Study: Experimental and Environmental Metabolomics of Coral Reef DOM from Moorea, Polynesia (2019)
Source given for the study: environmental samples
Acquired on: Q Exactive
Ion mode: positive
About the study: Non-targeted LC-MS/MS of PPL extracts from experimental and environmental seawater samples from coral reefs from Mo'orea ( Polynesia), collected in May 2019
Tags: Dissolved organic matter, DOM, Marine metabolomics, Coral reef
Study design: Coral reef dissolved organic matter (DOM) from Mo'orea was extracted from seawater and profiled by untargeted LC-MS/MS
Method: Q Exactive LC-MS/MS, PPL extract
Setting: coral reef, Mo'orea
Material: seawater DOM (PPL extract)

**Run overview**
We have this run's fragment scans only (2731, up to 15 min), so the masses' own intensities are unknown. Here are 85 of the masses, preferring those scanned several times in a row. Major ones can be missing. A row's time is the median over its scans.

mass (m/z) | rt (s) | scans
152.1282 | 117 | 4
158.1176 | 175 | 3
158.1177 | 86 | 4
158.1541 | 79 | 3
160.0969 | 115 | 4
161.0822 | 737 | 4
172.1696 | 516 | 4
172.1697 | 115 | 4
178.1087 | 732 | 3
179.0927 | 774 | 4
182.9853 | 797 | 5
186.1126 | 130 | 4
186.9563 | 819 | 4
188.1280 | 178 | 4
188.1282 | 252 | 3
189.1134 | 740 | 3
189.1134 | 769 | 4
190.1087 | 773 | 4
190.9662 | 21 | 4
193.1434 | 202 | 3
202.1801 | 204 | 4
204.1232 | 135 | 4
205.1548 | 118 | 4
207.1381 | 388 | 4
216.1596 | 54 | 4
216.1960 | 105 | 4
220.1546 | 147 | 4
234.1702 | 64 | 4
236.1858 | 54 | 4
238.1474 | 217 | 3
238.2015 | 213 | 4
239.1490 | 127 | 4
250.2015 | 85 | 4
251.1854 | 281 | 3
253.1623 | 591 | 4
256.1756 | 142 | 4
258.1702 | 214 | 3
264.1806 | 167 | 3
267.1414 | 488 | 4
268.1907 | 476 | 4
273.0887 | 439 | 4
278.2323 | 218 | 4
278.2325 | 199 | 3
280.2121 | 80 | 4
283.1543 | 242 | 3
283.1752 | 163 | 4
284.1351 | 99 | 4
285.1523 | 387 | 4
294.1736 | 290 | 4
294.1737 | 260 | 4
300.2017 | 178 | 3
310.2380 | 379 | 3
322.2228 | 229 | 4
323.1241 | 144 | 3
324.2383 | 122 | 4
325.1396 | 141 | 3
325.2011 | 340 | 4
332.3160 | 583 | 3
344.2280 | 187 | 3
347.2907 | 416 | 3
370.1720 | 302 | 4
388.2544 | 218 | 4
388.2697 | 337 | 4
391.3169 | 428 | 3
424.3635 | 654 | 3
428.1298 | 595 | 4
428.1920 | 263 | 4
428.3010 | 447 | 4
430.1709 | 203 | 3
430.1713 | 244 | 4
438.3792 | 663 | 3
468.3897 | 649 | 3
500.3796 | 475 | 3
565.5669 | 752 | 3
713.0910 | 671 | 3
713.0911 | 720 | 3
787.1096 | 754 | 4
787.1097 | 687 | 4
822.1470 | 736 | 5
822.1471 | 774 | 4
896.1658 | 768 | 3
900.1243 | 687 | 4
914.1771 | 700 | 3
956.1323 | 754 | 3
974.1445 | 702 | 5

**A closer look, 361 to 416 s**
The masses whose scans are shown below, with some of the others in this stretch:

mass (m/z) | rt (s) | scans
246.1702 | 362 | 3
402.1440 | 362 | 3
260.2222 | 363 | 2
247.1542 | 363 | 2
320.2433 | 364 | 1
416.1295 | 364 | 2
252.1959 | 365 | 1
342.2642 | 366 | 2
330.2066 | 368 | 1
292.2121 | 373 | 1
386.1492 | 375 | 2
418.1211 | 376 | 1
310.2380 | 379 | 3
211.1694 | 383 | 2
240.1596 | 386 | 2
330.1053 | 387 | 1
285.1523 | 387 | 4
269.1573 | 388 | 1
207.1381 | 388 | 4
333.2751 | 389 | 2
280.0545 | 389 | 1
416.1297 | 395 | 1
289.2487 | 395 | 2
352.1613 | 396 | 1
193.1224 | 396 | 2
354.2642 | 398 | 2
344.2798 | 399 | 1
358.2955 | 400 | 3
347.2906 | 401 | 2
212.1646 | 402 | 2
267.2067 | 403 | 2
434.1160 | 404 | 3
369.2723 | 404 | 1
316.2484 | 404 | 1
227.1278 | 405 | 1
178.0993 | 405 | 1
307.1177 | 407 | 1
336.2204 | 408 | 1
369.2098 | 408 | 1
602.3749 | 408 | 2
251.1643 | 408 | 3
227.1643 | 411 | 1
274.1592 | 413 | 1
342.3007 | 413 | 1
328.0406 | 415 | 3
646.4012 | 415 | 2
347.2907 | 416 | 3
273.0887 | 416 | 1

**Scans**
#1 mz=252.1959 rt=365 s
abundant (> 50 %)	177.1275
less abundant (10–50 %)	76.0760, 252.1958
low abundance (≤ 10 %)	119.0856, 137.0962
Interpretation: The ion is C15H26NO2+. (p = 1.00).
Assigned peaks:
  m/z 76.0760 C3H10NO+ (C12H16O lost)
  m/z 177.1275 C12H17O+ (C3H9NO lost)
  m/z 252.1958 C15H26NO2+ precursor

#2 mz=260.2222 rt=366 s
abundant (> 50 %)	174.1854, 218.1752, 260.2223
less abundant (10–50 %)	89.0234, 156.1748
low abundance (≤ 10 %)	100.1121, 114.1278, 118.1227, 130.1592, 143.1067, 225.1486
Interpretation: C14H30NO3+; most likely C14H29NO3 as [M+H]+. No structure assigned. (p = 0.88).
Assigned peaks:
  m/z 89.0234 C3H5O3+ (C11H25N lost)
  m/z 100.1121 C6H14N+ (C8H16O3 lost)
  m/z 156.1748 C10H22N+ (C4H8O3 lost)
  m/z 174.1854 C10H24NO+ (C4H6O2 lost)
  m/z 218.1752 C11H24NO3+ (C3H6 lost)
  m/z 260.2223 C14H30NO3+ precursor

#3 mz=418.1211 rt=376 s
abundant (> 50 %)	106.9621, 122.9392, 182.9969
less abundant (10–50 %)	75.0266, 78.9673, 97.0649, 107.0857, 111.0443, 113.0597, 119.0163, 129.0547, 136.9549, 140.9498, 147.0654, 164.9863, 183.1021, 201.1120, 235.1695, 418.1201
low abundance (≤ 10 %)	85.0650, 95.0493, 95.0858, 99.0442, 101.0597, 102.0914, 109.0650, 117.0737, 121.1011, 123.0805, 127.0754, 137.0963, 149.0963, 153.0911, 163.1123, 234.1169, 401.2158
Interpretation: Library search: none. No confident formula. Low-mass fragments fit 163.1123 C11H15O+, 153.0911 C9H13O2+, 149.0963 C10H13O+, 147.0654 C6H11O4+, 137.0963 C9H13O+, 129.0547 C6H9O3+, 127.0754 C7H11O2+, 123.0805 C8H11O+, 113.0597 C6H9O2+, 111.0443 C6H7O2+, 109.0650 C7H9O+, 107.0857 C8H11+, 102.0914 C5H12NO+, 101.0597 C5H9O2+, 99.0442 C5H7O2+, 97.0649 C6H9O+, 95.0858 C7H11+, 95.0493 C6H7O+, 85.0650 C5H9O+.

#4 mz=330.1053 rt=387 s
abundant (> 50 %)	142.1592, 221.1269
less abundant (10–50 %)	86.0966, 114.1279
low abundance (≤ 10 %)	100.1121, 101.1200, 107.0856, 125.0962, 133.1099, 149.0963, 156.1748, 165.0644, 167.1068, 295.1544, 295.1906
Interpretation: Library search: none. No confident formula. Low-mass fragments fit 167.1068 C10H15O2+, 114.1279 C7H16N+, 100.1121 C6H14N+, 86.0966 C5H12N+. Often a marker: 86.0966 (leucine or isoleucine immonium); isomers are possible.

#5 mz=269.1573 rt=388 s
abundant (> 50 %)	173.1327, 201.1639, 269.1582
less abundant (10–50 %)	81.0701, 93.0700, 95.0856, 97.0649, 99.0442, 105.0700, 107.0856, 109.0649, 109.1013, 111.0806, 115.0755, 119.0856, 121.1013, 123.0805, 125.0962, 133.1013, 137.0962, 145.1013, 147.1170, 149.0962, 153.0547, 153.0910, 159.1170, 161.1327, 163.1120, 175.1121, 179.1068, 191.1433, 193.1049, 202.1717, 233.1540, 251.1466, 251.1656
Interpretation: The ion is C15H25O2S+. (p = 0.91).
Assigned peaks:
  m/z 81.0701 C6H9+ (C9H16O2S lost)
  m/z 93.0700 C7H9+ (C8H16O2S lost)
  m/z 95.0856 C7H11+ (C8H14O2S lost)
  m/z 97.0649 C6H9O+ (C9H16OS lost)
  m/z 99.0442 C5H7O2+ (C10H18S lost)
  m/z 105.0700 C8H9+ (C7H16O2S lost)
  m/z 107.0856 C8H11+ (C7H14O2S lost)
  m/z 109.0649 C7H9O+ (C8H16OS lost)
  m/z 109.1013 C8H13+ (C7H12O2S lost)
  m/z 111.0806 C7H11O+ (C8H14OS lost)
  m/z 115.0755 C6H11O2+ (C9H14S lost)
  m/z 119.0856 C9H11+ (C6H14O2S lost)
  m/z 123.0805 C8H11O+ (C7H14OS lost)
  m/z 125.0962 C8H13O+ (C7H12OS lost)
  m/z 133.1013 C10H13+ (C5H12O2S lost)
  m/z 137.0962 C9H13O+ (C6H12OS lost)
  m/z 145.1013 C11H13+
  m/z 147.1170 C11H15+ (C4H10O2S lost)
  m/z 149.0962 C10H13O+ (C5H12OS lost)
  m/z 153.0910 C9H13O2+ (C6H12S lost)
  m/z 159.1170 C12H15+
  m/z 161.1327 C12H17+ (C3H8O2S lost)
  m/z 163.1120 C11H15O+ (C4H10OS lost)
  m/z 173.1327 C13H17+
  m/z 175.1121 C12H15O+
  m/z 179.1068 C11H15O2+ (C4H10S lost)
  m/z 191.1433 C13H19O+ (C2H6OS lost)
  m/z 193.1049 C12H17S+ (C3H8O2 lost)
  m/z 201.1639 C15H21+
  m/z 202.1717 C15H22+•
  m/z 233.1540 C15H21O2+
  m/z 251.1466 C15H23OS+ (H2O lost)
  m/z 269.1582 C15H25O2S+ precursor

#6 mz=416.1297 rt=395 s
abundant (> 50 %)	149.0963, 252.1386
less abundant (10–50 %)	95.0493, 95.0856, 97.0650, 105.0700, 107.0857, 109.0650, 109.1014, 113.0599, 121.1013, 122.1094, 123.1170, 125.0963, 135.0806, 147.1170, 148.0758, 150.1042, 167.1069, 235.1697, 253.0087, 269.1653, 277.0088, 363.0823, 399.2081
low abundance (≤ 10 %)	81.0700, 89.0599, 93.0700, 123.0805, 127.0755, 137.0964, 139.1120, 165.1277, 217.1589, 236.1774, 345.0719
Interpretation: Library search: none. No confident formula. Low-mass fragments fit 167.1069 C10H15O2+, 165.1277 C11H17O+, 149.0963 C10H13O+, 147.1170 C11H15+, 139.1120 C9H15O+, 137.0964 C9H13O+, 135.0806 C9H11O+, 127.0755 C7H11O2+, 125.0963 C8H13O+, 123.1170 C9H15+, 123.0805 C8H11O+, 113.0599 C6H9O2+, 109.1014 C8H13+, 109.0650 C7H9O+, 107.0857 C8H11+, 105.0700 C8H9+, 97.0650 C6H9O+, 95.0856 C7H11+, 95.0493 C6H7O+, 93.0700 C7H9+, 89.0599 C4H9O2+, 81.0700 C6H9+.

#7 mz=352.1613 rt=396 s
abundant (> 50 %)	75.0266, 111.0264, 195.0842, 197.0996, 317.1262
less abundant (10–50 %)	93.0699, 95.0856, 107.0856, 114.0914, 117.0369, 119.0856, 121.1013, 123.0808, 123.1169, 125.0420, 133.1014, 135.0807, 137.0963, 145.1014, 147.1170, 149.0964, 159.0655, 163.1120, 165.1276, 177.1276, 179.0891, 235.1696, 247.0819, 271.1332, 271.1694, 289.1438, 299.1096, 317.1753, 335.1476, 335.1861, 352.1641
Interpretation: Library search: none. No confident formula. Low-mass fragments fit 159.0655 C7H11O4+, 149.0964 C10H13O+, 147.1170 C11H15+, 145.1014 C11H13+, 137.0963 C9H13O+, 135.0807 C9H11O+, 133.1014 C10H13+, 123.1169 C9H15+, 123.0808 C8H11O+, 119.0856 C9H11+, 114.0914 C6H12NO+, 107.0856 C8H11+, 95.0856 C7H11+, 93.0699 C7H9+.

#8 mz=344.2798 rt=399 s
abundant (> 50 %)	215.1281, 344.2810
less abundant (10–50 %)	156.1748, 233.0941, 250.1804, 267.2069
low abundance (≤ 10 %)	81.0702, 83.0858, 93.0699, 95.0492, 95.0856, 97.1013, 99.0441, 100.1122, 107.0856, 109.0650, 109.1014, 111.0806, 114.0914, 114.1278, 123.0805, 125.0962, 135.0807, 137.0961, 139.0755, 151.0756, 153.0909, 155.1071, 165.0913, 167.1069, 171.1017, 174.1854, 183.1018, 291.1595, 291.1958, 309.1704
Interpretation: Ion formula probably C19H38NO4+. (p = 0.82).
Assigned peaks:
  m/z 93.0699 C7H9+
  m/z 97.1013 C7H13+
  m/z 99.0441 C5H7O2+
  m/z 100.1122 C6H14N+
  m/z 107.0856 C8H11+
  m/z 109.1014 C8H13+
  m/z 111.0806 C7H11O+
  m/z 114.1278 C7H16N+
  m/z 123.0805 C8H11O+
  m/z 125.0962 C8H13O+
  m/z 137.0961 C9H13O+
  m/z 153.0909 C9H13O2+
  m/z 156.1748 C10H22N+ (C9H16O4 lost)
  m/z 174.1854 C10H24NO+ (C9H14O3 lost)
  m/z 215.1281 C11H19O4+ (C8H19N lost)
  m/z 344.2810 C19H38NO4+ precursor

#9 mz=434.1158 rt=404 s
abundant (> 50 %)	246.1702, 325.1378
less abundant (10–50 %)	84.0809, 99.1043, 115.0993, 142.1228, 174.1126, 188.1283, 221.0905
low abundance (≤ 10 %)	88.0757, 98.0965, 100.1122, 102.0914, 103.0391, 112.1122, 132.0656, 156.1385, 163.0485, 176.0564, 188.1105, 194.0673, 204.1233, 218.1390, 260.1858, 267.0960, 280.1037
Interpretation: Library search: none. Formula candidates: C14H28NO10S2+ 0.25. Low-mass fragments fit 174.1126 C8H16NO3+, 142.1228 C8H16NO+, 132.0656 C5H10NO3+, 103.0391 C4H7O3+, 84.0809 C5H10N+.

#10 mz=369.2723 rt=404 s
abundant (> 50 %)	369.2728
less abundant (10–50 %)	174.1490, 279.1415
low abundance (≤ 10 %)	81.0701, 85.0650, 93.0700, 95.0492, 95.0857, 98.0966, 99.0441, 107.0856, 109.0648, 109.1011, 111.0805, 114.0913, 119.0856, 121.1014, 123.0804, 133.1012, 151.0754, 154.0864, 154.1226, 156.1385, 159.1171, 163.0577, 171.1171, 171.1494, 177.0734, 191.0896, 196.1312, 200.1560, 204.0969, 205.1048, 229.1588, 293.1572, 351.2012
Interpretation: The ion is C18H38N2NaO4+. This ion alone may not settle the call.

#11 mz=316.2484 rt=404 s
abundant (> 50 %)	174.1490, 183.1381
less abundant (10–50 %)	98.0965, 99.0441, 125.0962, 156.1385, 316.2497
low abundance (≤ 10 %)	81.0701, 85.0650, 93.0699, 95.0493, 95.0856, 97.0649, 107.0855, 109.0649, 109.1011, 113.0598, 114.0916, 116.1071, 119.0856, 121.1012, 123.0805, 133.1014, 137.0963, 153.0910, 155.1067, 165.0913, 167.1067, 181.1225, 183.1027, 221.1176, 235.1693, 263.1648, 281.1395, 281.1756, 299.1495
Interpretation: Ion formula probably C17H34NO4+. (p = 0.84).
Assigned peaks:
  m/z 81.0701 C6H9+
  m/z 95.0856 C7H11+
  m/z 97.0649 C6H9O+
  m/z 98.0965 C6H12N+
  m/z 99.0441 C5H7O2+
  m/z 107.0855 C8H11+
  m/z 109.0649 C7H9O+
  m/z 113.0598 C6H9O2+
  m/z 114.0916 C6H12NO+
  m/z 116.1071 C6H14NO+
  m/z 119.0856 C9H11+
  m/z 123.0805 C8H11O+
  m/z 125.0962 C8H13O+ (C9H21NO3 lost)
  m/z 156.1385 C9H18NO+ (C8H16O3 lost)
  m/z 165.0913 C10H13O2+
  m/z 167.1067 C10H15O2+
  m/z 174.1490 C9H20NO2+ (C8H14O2 lost)
  m/z 183.1381 C11H19O2+ (C6H15NO2 lost)
  m/z 235.1693 C15H23O2+
  m/z 316.2497 C17H34NO4+ precursor

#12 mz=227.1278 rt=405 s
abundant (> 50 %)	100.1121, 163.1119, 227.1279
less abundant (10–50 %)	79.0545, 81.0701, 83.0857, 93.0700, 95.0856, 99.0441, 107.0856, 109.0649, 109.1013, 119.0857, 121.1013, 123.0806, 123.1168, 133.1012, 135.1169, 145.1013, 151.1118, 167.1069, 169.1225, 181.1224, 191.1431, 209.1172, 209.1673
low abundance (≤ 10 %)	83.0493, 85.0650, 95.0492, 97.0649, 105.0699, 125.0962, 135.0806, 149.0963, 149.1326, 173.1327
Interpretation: C12H19O4+; most likely C12H18O4 as [M+H]+. No structure assigned. (p = 0.87).
Assigned peaks:
  m/z 79.0545 C6H7+ (C6H12O4 lost)
  m/z 81.0701 C6H9+ (C6H10O4 lost)
  m/z 83.0493 C5H7O+ (C7H12O3 lost)
  m/z 83.0857 C6H11+ (C6H8O4 lost)
  m/z 85.0650 C5H9O+ (C7H10O3 lost)
  m/z 93.0700 C7H9+ (C5H10O4 lost)
  m/z 95.0492 C6H7O+ (C6H12O3 lost)
  m/z 95.0856 C7H11+ (C5H8O4 lost)
  m/z 97.0649 C6H9O+ (C6H10O3 lost)
  m/z 99.0441 C5H7O2+ (C7H12O2 lost)
  m/z 105.0699 C8H9+ (C4H10O4 lost)
  m/z 107.0856 C8H11+ (C4H8O4 lost)
  m/z 109.0649 C7H9O+ (C5H10O3 lost)
  m/z 109.1013 C8H13+ (C4H6O4 lost)
  m/z 119.0857 C9H11+ (C3H8O4 lost)
  m/z 123.0806 C8H11O+ (C4H8O3 lost)
  m/z 123.1168 C9H15+ (C3H4O4 lost)
  m/z 125.0962 C8H13O+ (C4H6O3 lost)
  m/z 133.1012 C10H13+ (C2H6O4 lost)
  m/z 135.0806 C9H11O+ (C3H8O3 lost)
  m/z 135.1169 C10H15+ (C2H4O4 lost)
  m/z 145.1013 C11H13+
  m/z 149.0963 C10H13O+ (C2H6O3 lost)
  m/z 149.1326 C11H17+ (CH2O4 lost)
  m/z 151.1118 C10H15O+ (C2H4O3 lost)
  m/z 163.1119 C11H15O+ (CH2O2 + H2O lost)
  m/z 167.1069 C10H15O2+ (C2H4O2 lost)
  m/z 169.1225 C10H17O2+ (C2H2O2 lost)
  m/z 181.1224 C11H17O2+ (CH2O2 lost)
  m/z 209.1172 C12H17O3+ (H2O lost)
  m/z 227.1279 C12H19O4+ precursor

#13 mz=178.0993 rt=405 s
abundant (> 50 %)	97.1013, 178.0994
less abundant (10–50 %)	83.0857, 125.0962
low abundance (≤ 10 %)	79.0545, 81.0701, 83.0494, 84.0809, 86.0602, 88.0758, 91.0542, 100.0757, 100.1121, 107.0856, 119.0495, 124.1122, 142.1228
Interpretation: [M+H]+ of C8H16ClNO; best candidate, uncertain: 8-chlorooctanamide, NC(=O)CCCCCCCCl. (p = 0.64). Likely class: Fatty Acyls.
Candidates for C8H16ClNO [M+H]+, with the chance of each:
  64% 8-chlorooctanamide, NC(=O)CCCCCCCCl
  36% something else
Assigned peaks:
  m/z 79.0545 C6H7+
  m/z 81.0701 C6H9+
  m/z 83.0857 C6H11+ (C2H6ClNO lost)
  m/z 86.0602 C4H8NO+ (C4H9Cl lost)
  m/z 97.1013 C7H13+ (CH4ClNO lost)
  m/z 100.0757 C5H10NO+ (C3H7Cl lost)
  m/z 100.1121 C6H14N+ (C2H3ClO lost)
  m/z 142.1228 C8H16NO+ (HCl lost)
  m/z 178.0994 C8H17ClNO+ precursor

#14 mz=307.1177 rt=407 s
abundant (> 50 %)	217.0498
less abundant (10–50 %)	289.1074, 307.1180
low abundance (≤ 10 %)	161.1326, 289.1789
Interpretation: C16H19O6+; most likely C16H18O6 as [M+H]+. No structure assigned. (p = 0.93).
Assigned peaks:
  m/z 217.0498 C12H9O4+ (C4H10O2 lost)
  m/z 289.1074 C16H17O5+ (H2O lost)
  m/z 307.1180 C16H19O6+ precursor

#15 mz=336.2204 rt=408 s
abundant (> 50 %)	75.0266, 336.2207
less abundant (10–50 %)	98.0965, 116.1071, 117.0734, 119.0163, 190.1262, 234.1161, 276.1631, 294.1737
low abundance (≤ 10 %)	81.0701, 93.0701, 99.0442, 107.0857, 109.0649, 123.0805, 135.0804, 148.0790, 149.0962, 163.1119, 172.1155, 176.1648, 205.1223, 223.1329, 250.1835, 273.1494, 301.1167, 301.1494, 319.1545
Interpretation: Ion formula probably C16H34NO4S+. (p = 0.69).
Assigned peaks:
  m/z 75.0266 C3H7S+
  m/z 98.0965 C6H12N+
  m/z 116.1071 C6H14NO+
  m/z 117.0734 C6H13S+
  m/z 119.0163 C4H7O2S+
  m/z 163.1119 C11H15O+
  m/z 176.1648 C9H22NO2+ (C7H12O2S lost)
  m/z 190.1262 C9H20NOS+ (C7H14O3 lost)
  m/z 234.1161 C10H20NO3S+ (C6H14O lost)
  m/z 250.1835 C12H28NO2S+ (C4H6O2 lost)
  m/z 276.1631 C13H26NO3S+ (C3H8O lost)
  m/z 294.1737 C13H28NO4S+ (C3H6 lost)
  m/z 336.2207 C16H34NO4S+ precursor

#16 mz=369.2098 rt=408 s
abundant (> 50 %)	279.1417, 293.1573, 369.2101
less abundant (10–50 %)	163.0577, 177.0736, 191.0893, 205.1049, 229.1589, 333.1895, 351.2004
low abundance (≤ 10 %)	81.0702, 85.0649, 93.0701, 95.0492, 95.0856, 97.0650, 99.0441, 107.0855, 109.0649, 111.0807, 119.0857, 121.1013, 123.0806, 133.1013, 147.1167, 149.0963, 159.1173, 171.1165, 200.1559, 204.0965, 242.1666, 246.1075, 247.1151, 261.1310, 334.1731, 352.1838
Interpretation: The ion is best explained as C20H33O4S+.
Assigned peaks:
  m/z 81.0702 C6H9+
  m/z 85.0649 C5H9O+
  m/z 93.0701 C7H9+
  m/z 95.0492 C6H7O+
  m/z 95.0856 C7H11+
  m/z 97.0650 C6H9O+
  m/z 99.0441 C5H7O2+
  m/z 107.0855 C8H11+
  m/z 109.0649 C7H9O+
  m/z 111.0807 C7H11O+
  m/z 119.0857 C9H11+
  m/z 123.0806 C8H11O+
  m/z 133.1013 C10H13+
  m/z 147.1167 C11H15+
  m/z 149.0963 C10H13O+
  m/z 159.1173 C12H15+
  m/z 163.0577 C10H11S+
  m/z 171.1165 C13H15+
  m/z 177.0736 C11H13S+ (C9H20O4 lost)
  m/z 191.0893 C12H15S+ (C8H18O4 lost)
  m/z 205.1049 C13H17S+ (C7H16O4 lost)
  m/z 229.1589 C16H21O+
  m/z 279.1417 C16H23O2S+ (C4H10O2 lost)
  m/z 293.1573 C17H25O2S+ (C3H8O2 lost)
  m/z 333.1895 C20H29O2S+ (2 H2O lost)
  m/z 369.2101 C20H33O4S+ precursor

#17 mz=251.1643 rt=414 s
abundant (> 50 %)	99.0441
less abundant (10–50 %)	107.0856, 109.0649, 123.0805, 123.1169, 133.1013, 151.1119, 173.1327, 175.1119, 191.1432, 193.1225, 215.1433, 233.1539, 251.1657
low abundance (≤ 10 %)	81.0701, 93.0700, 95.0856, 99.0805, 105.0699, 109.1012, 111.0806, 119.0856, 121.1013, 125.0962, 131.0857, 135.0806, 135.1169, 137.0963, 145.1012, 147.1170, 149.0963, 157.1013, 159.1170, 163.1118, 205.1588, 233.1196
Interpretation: The ion is C15H23O3+. (p = 1.00).
Assigned peaks:
  m/z 81.0701 C6H9+ (C9H14O3 lost)
  m/z 93.0700 C7H9+ (C8H14O3 lost)
  m/z 95.0856 C7H11+ (C8H12O3 lost)
  m/z 99.0441 C5H7O2+ (C10H16O lost)
  m/z 99.0805 C6H11O+ (C9H12O2 lost)
  m/z 105.0699 C8H9+ (C7H14O3 lost)
  m/z 107.0856 C8H11+ (C7H12O3 lost)
  m/z 109.0649 C7H9O+ (C8H14O2 lost)
  m/z 109.1012 C8H13+ (C7H10O3 lost)
  m/z 111.0806 C7H11O+ (C8H12O2 lost)
  m/z 119.0856 C9H11+ (C6H12O3 lost)
  m/z 123.0805 C8H11O+ (C7H12O2 lost)
  m/z 123.1169 C9H15+ (C6H8O3 lost)
  m/z 125.0962 C8H13O+ (C7H10O2 lost)
  m/z 131.0857 C10H11+ (C5H12O3 lost)
  m/z 133.1013 C10H13+ (C5H10O3 lost)
  m/z 135.0806 C9H11O+ (C6H12O2 lost)
  m/z 135.1169 C10H15+ (C5H8O3 lost)
  m/z 137.0963 C9H13O+ (C6H10O2 lost)
  m/z 145.1012 C11H13+ (C4H10O3 lost)
  m/z 147.1170 C11H15+ (C4H8O3 lost)
  m/z 149.0963 C10H13O+ (C5H10O2 lost)
  m/z 151.1119 C10H15O+ (C5H8O2 lost)
  m/z 157.1013 C12H13+
  m/z 159.1170 C12H15+ (C3H8O3 lost)
  m/z 163.1118 C11H15O+ (C4H8O2 lost)
  m/z 173.1327 C13H17+ (C2H6O3 lost)
  m/z 175.1119 C12H15O+ (C3H8O2 lost)
  m/z 191.1432 C13H19O+ (C2H4O2 lost)
  m/z 193.1225 C12H17O2+ (C3H6O lost)
  m/z 205.1588 C14H21O+ (CH2O2 lost)
  m/z 215.1433 C15H19O+ (2 H2O lost)
  m/z 233.1539 C15H21O2+ (H2O lost)
  m/z 251.1657 C15H23O3+ precursor

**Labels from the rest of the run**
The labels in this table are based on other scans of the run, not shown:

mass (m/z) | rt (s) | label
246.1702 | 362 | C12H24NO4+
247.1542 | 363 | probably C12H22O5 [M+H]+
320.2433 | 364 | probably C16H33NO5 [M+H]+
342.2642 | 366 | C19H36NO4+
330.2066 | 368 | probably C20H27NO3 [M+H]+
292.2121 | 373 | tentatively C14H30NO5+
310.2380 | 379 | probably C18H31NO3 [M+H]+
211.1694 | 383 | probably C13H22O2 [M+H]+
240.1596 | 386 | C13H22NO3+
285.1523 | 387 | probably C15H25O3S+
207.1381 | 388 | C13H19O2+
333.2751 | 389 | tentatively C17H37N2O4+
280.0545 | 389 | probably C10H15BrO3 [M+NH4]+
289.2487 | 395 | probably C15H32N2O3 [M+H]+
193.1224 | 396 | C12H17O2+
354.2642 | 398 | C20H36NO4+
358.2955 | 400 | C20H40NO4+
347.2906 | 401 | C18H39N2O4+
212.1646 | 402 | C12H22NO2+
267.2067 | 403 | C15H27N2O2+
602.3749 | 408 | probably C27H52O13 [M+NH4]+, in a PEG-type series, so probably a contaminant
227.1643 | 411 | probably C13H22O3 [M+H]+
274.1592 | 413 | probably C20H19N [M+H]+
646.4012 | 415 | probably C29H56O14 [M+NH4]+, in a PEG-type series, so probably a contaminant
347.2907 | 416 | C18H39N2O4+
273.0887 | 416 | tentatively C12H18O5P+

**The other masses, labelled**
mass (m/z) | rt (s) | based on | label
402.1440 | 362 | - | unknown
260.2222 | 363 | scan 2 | probably C14H29NO3 [M+H]+
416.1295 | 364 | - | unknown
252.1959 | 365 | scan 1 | C15H26NO2+
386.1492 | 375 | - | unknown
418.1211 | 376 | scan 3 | unknown
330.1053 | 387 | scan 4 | unknown
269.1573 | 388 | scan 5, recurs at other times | C15H25O2S+ (perhaps background, or a peak's tail)
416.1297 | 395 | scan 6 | unknown
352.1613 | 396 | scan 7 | unknown
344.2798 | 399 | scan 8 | tentatively C19H38NO4+
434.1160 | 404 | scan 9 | unknown
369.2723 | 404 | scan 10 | probably C18H38N2NaO4+
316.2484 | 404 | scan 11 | tentatively C17H34NO4+
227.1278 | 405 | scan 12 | probably C12H18O4 [M+H]+
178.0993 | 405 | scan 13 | tentatively 8-chlorooctanamide, C8H16ClNO [M+H]+
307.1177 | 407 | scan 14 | probably C16H18O6 [M+H]+
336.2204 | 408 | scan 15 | tentatively C16H34NO4S+
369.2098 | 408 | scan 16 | C20H33O4S+
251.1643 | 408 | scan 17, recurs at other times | C15H23O3+ (perhaps background, or a peak's tail)
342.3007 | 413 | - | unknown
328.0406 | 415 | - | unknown